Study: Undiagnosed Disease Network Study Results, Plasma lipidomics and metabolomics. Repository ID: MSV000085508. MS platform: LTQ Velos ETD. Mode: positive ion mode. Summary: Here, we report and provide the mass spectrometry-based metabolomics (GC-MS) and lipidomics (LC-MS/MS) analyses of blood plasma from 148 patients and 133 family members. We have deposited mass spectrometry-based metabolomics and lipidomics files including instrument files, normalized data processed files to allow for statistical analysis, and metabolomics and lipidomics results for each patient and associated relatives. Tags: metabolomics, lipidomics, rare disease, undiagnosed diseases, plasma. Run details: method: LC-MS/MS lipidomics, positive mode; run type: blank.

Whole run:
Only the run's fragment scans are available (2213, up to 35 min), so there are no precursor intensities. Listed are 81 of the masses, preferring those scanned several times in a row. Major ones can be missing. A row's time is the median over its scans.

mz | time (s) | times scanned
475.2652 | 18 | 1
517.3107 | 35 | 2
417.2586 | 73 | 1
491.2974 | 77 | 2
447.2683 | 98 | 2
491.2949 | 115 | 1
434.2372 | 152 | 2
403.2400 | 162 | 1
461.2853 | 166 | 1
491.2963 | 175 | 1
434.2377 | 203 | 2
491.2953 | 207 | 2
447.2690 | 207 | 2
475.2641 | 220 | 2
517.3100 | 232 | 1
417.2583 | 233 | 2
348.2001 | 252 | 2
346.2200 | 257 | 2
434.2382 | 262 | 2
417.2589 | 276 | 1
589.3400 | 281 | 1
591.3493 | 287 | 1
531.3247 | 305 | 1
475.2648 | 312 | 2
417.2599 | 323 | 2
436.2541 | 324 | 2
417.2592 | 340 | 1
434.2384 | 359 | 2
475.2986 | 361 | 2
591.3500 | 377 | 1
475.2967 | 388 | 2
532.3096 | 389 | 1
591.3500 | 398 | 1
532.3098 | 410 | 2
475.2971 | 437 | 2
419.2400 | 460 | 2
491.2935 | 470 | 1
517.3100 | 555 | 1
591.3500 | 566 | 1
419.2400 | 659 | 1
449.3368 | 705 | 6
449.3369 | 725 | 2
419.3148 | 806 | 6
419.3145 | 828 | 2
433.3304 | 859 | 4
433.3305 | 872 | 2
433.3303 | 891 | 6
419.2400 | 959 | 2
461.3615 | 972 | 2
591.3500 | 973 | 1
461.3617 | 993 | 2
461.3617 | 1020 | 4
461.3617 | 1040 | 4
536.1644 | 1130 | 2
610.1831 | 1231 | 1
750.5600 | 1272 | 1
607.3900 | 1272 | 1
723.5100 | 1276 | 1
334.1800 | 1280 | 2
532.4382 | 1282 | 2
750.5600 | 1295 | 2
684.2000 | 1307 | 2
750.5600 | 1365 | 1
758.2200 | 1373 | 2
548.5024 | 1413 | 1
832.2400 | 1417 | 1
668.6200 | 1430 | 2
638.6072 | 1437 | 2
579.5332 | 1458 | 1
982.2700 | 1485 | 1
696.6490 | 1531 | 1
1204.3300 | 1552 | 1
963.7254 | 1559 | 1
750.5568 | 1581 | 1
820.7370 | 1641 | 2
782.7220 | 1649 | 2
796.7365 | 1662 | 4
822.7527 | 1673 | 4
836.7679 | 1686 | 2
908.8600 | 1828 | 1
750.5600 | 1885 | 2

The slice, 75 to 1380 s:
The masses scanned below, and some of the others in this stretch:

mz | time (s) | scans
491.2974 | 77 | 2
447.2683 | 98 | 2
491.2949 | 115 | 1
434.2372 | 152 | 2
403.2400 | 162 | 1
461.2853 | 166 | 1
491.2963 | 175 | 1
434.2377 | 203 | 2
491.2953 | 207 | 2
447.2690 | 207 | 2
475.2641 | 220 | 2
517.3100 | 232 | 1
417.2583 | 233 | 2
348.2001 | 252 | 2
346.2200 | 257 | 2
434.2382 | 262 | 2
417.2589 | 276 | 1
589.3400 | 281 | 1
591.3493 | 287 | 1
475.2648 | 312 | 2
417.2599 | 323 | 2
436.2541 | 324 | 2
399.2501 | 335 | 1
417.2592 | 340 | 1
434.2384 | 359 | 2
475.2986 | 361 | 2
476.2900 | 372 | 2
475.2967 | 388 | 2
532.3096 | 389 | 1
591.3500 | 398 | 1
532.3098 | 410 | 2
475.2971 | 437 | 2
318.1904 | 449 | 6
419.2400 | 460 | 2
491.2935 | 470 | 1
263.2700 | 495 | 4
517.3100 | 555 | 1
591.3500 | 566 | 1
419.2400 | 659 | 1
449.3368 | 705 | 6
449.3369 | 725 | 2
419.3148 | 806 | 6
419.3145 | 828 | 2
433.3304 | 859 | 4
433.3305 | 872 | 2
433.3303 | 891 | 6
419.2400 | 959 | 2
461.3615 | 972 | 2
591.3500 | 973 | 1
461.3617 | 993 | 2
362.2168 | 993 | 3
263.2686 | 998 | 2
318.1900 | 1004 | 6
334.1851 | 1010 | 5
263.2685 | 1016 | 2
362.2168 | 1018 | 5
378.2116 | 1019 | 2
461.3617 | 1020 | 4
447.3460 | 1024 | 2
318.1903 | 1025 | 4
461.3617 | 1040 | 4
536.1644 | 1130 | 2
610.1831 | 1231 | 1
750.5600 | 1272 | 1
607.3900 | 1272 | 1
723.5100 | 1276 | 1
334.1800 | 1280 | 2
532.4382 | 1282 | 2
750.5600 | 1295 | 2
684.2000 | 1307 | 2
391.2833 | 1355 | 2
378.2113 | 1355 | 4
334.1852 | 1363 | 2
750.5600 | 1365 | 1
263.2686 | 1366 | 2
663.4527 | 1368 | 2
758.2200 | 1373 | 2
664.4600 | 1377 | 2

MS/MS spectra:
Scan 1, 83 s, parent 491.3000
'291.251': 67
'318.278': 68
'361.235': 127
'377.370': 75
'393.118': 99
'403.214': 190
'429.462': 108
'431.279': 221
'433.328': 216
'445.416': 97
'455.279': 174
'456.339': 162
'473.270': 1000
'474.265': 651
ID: Neutral losses: 2 H2O to 455.279, C2H4O2 to 431.279. No confident formula. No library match.

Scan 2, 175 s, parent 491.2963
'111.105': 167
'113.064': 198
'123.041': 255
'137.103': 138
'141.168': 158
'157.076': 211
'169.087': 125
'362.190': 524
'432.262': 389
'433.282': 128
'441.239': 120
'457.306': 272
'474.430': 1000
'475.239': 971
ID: Neutral losses: H2S to 457.306. Fragments with one fitting formula: 157.076 C10H9N2+. No confident formula. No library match.

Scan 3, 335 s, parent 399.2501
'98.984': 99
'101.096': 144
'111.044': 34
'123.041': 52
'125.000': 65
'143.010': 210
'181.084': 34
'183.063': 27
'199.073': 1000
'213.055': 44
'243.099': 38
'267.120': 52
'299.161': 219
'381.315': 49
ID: Level 3: C18H39O7P | [M+H]+ | Tri(butoxyethyl)phosphate or isomer | C(CC)COCCOP(=O)(OCCOCCCC)OCCOCCCC.
Peak formulas, by exact mass:
- 98.984 H4O4P+
- 101.096 C6H13O+
- 125.000 C2H6O4P+
- 143.010 C2H8O5P+
- 199.073 C6H16O5P+
- 243.099 C8H20O6P+
- 299.161 C12H28O6P+

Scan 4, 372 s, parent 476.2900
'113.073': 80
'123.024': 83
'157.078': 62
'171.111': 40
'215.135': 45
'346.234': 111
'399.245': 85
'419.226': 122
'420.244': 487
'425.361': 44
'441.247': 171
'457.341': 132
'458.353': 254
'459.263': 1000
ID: Best ion formula, uncertain: C29H38N3O3+.

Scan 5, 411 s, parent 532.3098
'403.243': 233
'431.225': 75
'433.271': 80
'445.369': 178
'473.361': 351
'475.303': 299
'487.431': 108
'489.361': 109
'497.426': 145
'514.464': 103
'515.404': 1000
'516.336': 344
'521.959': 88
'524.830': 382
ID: Best ion formula, uncertain: C26H46NO10+. A better scan would help confirm this. Some main peaks are unassigned, so the spectrum may be mixed.

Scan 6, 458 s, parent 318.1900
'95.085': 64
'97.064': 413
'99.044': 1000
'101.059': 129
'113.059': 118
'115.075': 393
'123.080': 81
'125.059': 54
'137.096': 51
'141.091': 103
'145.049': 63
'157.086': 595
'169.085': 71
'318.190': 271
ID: The ion is C15H28NO6+. (p = 0.99).
Peak formulas, by exact mass:
- 95.085 C7H11+
- 97.064 C6H9O+
- 99.044 C5H7O2+
- 101.059 C5H9O2+
- 113.059 C6H9O2+
- 115.075 C6H11O2+
- 123.080 C8H11O+
- 125.059 C7H9O2+
- 137.096 C9H13O+
- 141.091 C8H13O2+
- 145.049 C6H9O4+
- 157.086 C8H13O3+
- 169.085 C9H13O3+
- 318.190 C15H28NO6+ (precursor)

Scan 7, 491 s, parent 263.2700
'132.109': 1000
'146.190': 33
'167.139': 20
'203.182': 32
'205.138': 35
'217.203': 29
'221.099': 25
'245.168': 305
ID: Best ion formula, uncertain: C14H35N2O2+. A better scan would help confirm this. Some main peaks are unassigned, so the spectrum may be mixed.

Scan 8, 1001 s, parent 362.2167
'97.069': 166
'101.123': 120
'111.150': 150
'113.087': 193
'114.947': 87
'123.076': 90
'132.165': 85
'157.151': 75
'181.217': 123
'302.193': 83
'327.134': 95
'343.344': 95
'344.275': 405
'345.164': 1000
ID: The ion is C17H32NO7+. A better scan would help confirm this.

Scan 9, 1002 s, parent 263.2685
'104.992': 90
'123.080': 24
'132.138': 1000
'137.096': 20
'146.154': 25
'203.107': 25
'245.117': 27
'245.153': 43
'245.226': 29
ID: Best ion formula, uncertain: C14H35N2O2+. (p = 0.74).
Peak formulas, by exact mass:
- 132.138 C7H18NO+

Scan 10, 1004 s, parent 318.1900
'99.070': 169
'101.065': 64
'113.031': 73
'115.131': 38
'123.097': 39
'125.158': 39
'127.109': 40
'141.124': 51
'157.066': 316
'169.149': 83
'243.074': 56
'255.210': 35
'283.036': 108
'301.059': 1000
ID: The ion is C15H28NO6+. A better scan would help confirm this. Some main peaks are unassigned, so the spectrum may be mixed.

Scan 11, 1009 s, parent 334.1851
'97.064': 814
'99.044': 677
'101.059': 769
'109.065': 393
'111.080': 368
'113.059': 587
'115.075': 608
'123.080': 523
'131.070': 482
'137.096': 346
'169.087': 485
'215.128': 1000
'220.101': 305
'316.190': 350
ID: Best ion formula, uncertain: C15H28NO7+. This spectrum alone may not be enough to confirm it. (p = 0.81).
Peak formulas, by exact mass:
- 97.064 C6H9O+
- 99.044 C5H7O2+
- 101.059 C5H9O2+
- 109.065 C7H9O+
- 111.080 C7H11O+
- 113.059 C6H9O2+
- 115.075 C6H11O2+
- 123.080 C8H11O+
- 131.070 C6H11O3+
- 137.096 C9H13O+
- 169.087 C9H13O3+
- 215.128 C11H19O4+

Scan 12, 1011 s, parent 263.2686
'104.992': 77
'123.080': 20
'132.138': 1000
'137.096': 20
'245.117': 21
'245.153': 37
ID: Best ion formula, uncertain: C14H35N2O2+. (p = 0.74).
Peak formulas, by exact mass:
- 132.138 C7H18NO+

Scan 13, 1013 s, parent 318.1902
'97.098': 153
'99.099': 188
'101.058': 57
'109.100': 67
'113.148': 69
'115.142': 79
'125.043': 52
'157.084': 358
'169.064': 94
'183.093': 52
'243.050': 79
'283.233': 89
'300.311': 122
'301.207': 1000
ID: The ion is C15H28NO6+. A better scan would help confirm this. Some main peaks are unassigned, so the spectrum may be mixed.

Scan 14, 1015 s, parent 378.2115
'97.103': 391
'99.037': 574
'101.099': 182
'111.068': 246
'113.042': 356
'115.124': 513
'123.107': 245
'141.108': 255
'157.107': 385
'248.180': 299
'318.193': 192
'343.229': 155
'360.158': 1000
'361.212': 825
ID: Fragments with one fitting formula: 115.124 C6H15N2+. No confident formula. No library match.

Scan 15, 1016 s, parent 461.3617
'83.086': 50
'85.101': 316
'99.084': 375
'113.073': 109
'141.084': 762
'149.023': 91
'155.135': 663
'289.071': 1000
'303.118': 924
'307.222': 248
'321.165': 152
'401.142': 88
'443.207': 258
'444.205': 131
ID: Best ion formula, uncertain: C29H49O4+. A better scan would help confirm this. Some main peaks are unassigned, so the spectrum may be mixed.

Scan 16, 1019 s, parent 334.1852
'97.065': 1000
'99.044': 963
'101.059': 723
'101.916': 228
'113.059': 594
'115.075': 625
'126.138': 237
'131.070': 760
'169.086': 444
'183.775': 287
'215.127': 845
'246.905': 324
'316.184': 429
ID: Best ion formula, uncertain: C15H28NO7+. This spectrum alone may not be enough to confirm it. (p = 0.81).
Peak formulas, by exact mass:
- 97.065 C6H9O+
- 99.044 C5H7O2+
- 101.059 C5H9O2+
- 113.059 C6H9O2+
- 115.075 C6H11O2+
- 131.070 C6H11O3+
- 169.086 C9H13O3+
- 215.127 C11H19O4+

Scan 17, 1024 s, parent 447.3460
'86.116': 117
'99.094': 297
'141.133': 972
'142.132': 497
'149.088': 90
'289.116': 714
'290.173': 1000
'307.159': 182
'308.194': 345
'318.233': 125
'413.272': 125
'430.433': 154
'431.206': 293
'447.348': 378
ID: Best ion formula, uncertain: C28H47O4+. A better scan would help confirm this. Some main peaks are unassigned, so the spectrum may be mixed.

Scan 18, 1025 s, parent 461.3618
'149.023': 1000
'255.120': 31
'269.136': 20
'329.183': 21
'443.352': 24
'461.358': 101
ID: C29H49O4+; most likely C29H48O4 as [M+H]+. No structure assigned. (p = 0.91). Class: Benzene and substituted derivatives. A better scan would help confirm this.
Structure candidates for C29H48O4 [M+H]+, most likely first:
- 1-O-decyl 2-O-undecyl benzene-1,2-dicarboxylate, CCCCCCCCCCCOC(=O)c1ccccc1C(=O)OCCCCCCCCCC (0.22)
- CCCCCCCCCCCCCCOC(=O)c1ccccc1C(=O)OC(C(C)C)C(C)C (0.04)
- 2-O-heptan-2-yl 1-O-tetradecyl benzene-1,2-dicarboxylate, CCCCCCCCCCCCCCOC(=O)c1ccccc1C(=O)OC(C)CCCCC (0.03)
- 1-O-decyl 2-O-(9-methyldecyl) benzene-1,2-dicarboxylate, CCCCCCCCCCOC(=O)c1ccccc1C(=O)OCCCCCCCCC(C)C (0.03)
- none of these (0.68)
Peak formulas, by exact mass:
- 149.023 C8H5O3+
- 461.358 C29H49O4+ (precursor)

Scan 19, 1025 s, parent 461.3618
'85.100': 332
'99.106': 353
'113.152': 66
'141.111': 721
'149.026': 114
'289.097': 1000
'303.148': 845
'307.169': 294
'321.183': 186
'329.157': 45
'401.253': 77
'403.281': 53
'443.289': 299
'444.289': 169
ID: The ion is C29H49O4+. A better scan would help confirm this. Some main peaks are unassigned, so the spectrum may be mixed.

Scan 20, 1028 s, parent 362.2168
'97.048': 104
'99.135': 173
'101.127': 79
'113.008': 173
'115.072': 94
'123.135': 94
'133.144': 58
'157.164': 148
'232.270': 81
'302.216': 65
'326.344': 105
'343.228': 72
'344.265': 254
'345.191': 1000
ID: C17H32NO7+; most likely C17H28O7 as [M+NH4]+. No structure assigned. A better scan would help confirm this. (p = 0.75).
Peak formulas, by exact mass:
- 345.191 C17H29O7+ (NH3 lost)

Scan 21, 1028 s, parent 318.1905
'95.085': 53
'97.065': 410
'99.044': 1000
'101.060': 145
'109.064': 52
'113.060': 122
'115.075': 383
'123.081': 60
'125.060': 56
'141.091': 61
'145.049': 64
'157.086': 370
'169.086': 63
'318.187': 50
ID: C15H28NO6+; most likely C15H24O6 as [M+NH4]+. No structure assigned. (p = 0.87).
Structure candidates for C15H24O6 [M+NH4]+, most likely first:
- CC=COC1C(C2COC(C)(C)O2)OC2OC(C)(C)OC21 (0.11)
- none of these (0.89)
Peak formulas, by exact mass:
- 95.085 C7H11+
- 97.065 C6H9O+
- 99.044 C5H7O2+
- 101.060 C5H9O2+
- 109.064 C7H9O+
- 113.060 C6H9O2+
- 115.075 C6H11O2+
- 123.081 C8H11O+
- 125.060 C7H9O2+
- 141.091 C8H13O2+
- 145.049 C6H9O4+
- 157.086 C8H13O3+
- 169.086 C9H13O3+
- 318.187 C15H28NO6+ (precursor)

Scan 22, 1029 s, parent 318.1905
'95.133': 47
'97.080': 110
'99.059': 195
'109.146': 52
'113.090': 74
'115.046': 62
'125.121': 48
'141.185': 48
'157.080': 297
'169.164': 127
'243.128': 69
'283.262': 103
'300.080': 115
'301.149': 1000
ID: The ion is C15H28NO6+. A better scan would help confirm this. Some main peaks are unassigned, so the spectrum may be mixed.

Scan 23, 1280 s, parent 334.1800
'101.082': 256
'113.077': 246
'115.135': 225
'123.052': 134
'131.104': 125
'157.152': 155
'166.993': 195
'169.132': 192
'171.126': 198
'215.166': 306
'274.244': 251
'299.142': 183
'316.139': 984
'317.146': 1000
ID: Neutral losses: H2O + NH3 to 299.142. No confident formula. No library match.

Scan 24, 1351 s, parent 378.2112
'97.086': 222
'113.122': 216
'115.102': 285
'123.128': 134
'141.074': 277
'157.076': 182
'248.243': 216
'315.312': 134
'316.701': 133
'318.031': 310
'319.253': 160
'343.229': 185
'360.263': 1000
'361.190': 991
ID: Best ion formula, uncertain: C17H32NO8+. A better scan would help confirm this.

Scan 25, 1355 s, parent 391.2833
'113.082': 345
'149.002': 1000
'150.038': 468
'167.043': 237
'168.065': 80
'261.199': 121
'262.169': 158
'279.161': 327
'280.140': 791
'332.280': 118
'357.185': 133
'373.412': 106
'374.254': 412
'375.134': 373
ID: Best ion formula, uncertain: C24H39O4+. A better scan would help confirm this. Some main peaks are unassigned, so the spectrum may be mixed.

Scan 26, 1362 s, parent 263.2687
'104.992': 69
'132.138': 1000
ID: Best ion formula, uncertain: C14H35N2O2+. (p = 0.74).
Peak formulas, by exact mass:
- 132.138 C7H18NO+

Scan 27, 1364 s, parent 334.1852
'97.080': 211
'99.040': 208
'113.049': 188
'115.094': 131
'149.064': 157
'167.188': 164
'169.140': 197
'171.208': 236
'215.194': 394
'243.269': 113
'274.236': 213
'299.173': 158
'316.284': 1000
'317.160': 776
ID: Neutral losses: NH3 to 317.160. No confident formula. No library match.

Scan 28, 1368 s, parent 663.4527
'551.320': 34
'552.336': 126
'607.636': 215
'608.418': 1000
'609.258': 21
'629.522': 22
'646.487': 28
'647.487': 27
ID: The ion is C42H64O4P+. A better scan would help confirm this.

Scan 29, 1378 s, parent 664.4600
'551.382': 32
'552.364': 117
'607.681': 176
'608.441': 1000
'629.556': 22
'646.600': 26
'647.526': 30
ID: Best ion formula, uncertain: C42H64O4P+. The selected precursor is its M+1 isotope peak.

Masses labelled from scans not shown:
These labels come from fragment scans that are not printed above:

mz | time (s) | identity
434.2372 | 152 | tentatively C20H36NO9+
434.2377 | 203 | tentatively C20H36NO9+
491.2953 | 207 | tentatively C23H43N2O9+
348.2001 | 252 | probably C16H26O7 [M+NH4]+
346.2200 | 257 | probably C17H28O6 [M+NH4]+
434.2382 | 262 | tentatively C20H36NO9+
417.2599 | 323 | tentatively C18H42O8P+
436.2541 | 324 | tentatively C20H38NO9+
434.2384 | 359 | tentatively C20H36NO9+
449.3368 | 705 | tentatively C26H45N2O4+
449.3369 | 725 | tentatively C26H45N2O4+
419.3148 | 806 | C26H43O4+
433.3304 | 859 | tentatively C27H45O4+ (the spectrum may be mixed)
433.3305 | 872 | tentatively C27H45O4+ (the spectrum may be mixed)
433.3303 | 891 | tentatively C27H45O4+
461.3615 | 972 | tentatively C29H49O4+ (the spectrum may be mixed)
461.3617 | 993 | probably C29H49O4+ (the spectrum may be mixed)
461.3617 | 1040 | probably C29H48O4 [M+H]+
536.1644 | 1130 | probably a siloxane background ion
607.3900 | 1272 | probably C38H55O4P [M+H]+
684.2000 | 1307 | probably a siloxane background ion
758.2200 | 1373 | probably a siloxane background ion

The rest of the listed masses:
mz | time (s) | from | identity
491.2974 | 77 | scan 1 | unknown
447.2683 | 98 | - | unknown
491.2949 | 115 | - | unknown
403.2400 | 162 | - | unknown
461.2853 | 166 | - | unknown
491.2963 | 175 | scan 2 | unknown
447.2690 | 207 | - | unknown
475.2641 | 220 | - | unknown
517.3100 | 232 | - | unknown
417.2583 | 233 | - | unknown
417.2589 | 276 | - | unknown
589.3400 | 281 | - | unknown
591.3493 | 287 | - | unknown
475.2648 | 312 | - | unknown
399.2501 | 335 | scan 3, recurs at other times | tentatively Tri(butoxyethyl)phosphate or an isomer, C18H39O7P [M+H]+, usually a lab contaminant (perhaps background, or a peak's tail)
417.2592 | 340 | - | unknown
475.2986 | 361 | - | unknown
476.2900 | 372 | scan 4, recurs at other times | tentatively C29H38N3O3+ (perhaps background, or a peak's tail)
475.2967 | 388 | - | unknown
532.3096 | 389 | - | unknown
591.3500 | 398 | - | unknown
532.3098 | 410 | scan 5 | tentatively C26H46NO10+ (the spectrum may be mixed)
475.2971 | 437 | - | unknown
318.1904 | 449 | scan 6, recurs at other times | C15H28NO6+ (perhaps background, or a peak's tail)
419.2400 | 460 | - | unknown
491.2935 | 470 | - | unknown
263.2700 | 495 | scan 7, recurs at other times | tentatively C14H35N2O2+ (the spectrum may be mixed) (perhaps background, or a peak's tail)
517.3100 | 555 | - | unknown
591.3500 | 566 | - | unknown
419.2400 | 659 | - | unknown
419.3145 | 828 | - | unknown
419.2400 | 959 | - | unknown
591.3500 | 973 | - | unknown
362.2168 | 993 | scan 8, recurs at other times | probably C17H32NO7+ (perhaps background, or a peak's tail)
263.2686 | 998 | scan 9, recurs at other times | tentatively C14H35N2O2+ (perhaps background, or a peak's tail)
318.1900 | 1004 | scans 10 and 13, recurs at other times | probably C15H28NO6+ (the spectrum may be mixed) (perhaps background, or a peak's tail)
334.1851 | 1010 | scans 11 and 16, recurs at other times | tentatively C15H28NO7+ (perhaps background, or a peak's tail)
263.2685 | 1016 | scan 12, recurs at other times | tentatively C14H35N2O2+ (perhaps background, or a peak's tail)
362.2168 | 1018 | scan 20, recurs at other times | probably C17H28O7 [M+NH4]+ (perhaps background, or a peak's tail)
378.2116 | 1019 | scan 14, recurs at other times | unknown (perhaps background, or a peak's tail)
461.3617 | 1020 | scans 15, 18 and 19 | probably C29H48O4 [M+H]+
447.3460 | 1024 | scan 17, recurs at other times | tentatively C28H47O4+ (the spectrum may be mixed) (perhaps background, or a peak's tail)
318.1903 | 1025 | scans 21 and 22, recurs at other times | probably C15H24O6 [M+NH4]+ (perhaps background, or a peak's tail)
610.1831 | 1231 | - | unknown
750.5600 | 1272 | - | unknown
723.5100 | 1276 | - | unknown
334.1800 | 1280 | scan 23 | unknown
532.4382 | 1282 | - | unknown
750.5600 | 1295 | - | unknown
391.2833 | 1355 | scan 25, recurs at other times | tentatively C24H39O4+ (the spectrum may be mixed) (perhaps background, or a peak's tail)
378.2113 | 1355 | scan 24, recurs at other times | tentatively C17H32NO8+ (perhaps background, or a peak's tail)
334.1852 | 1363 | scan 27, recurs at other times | unknown (perhaps background, or a peak's tail)
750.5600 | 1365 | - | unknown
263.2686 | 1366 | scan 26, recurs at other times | tentatively C14H35N2O2+ (perhaps background, or a peak's tail)
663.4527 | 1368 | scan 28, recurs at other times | probably C42H64O4P+ (perhaps background, or a peak's tail)
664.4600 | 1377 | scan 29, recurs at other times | perhaps an isotope peak of C42H64O4P+ (perhaps background, or a peak's tail)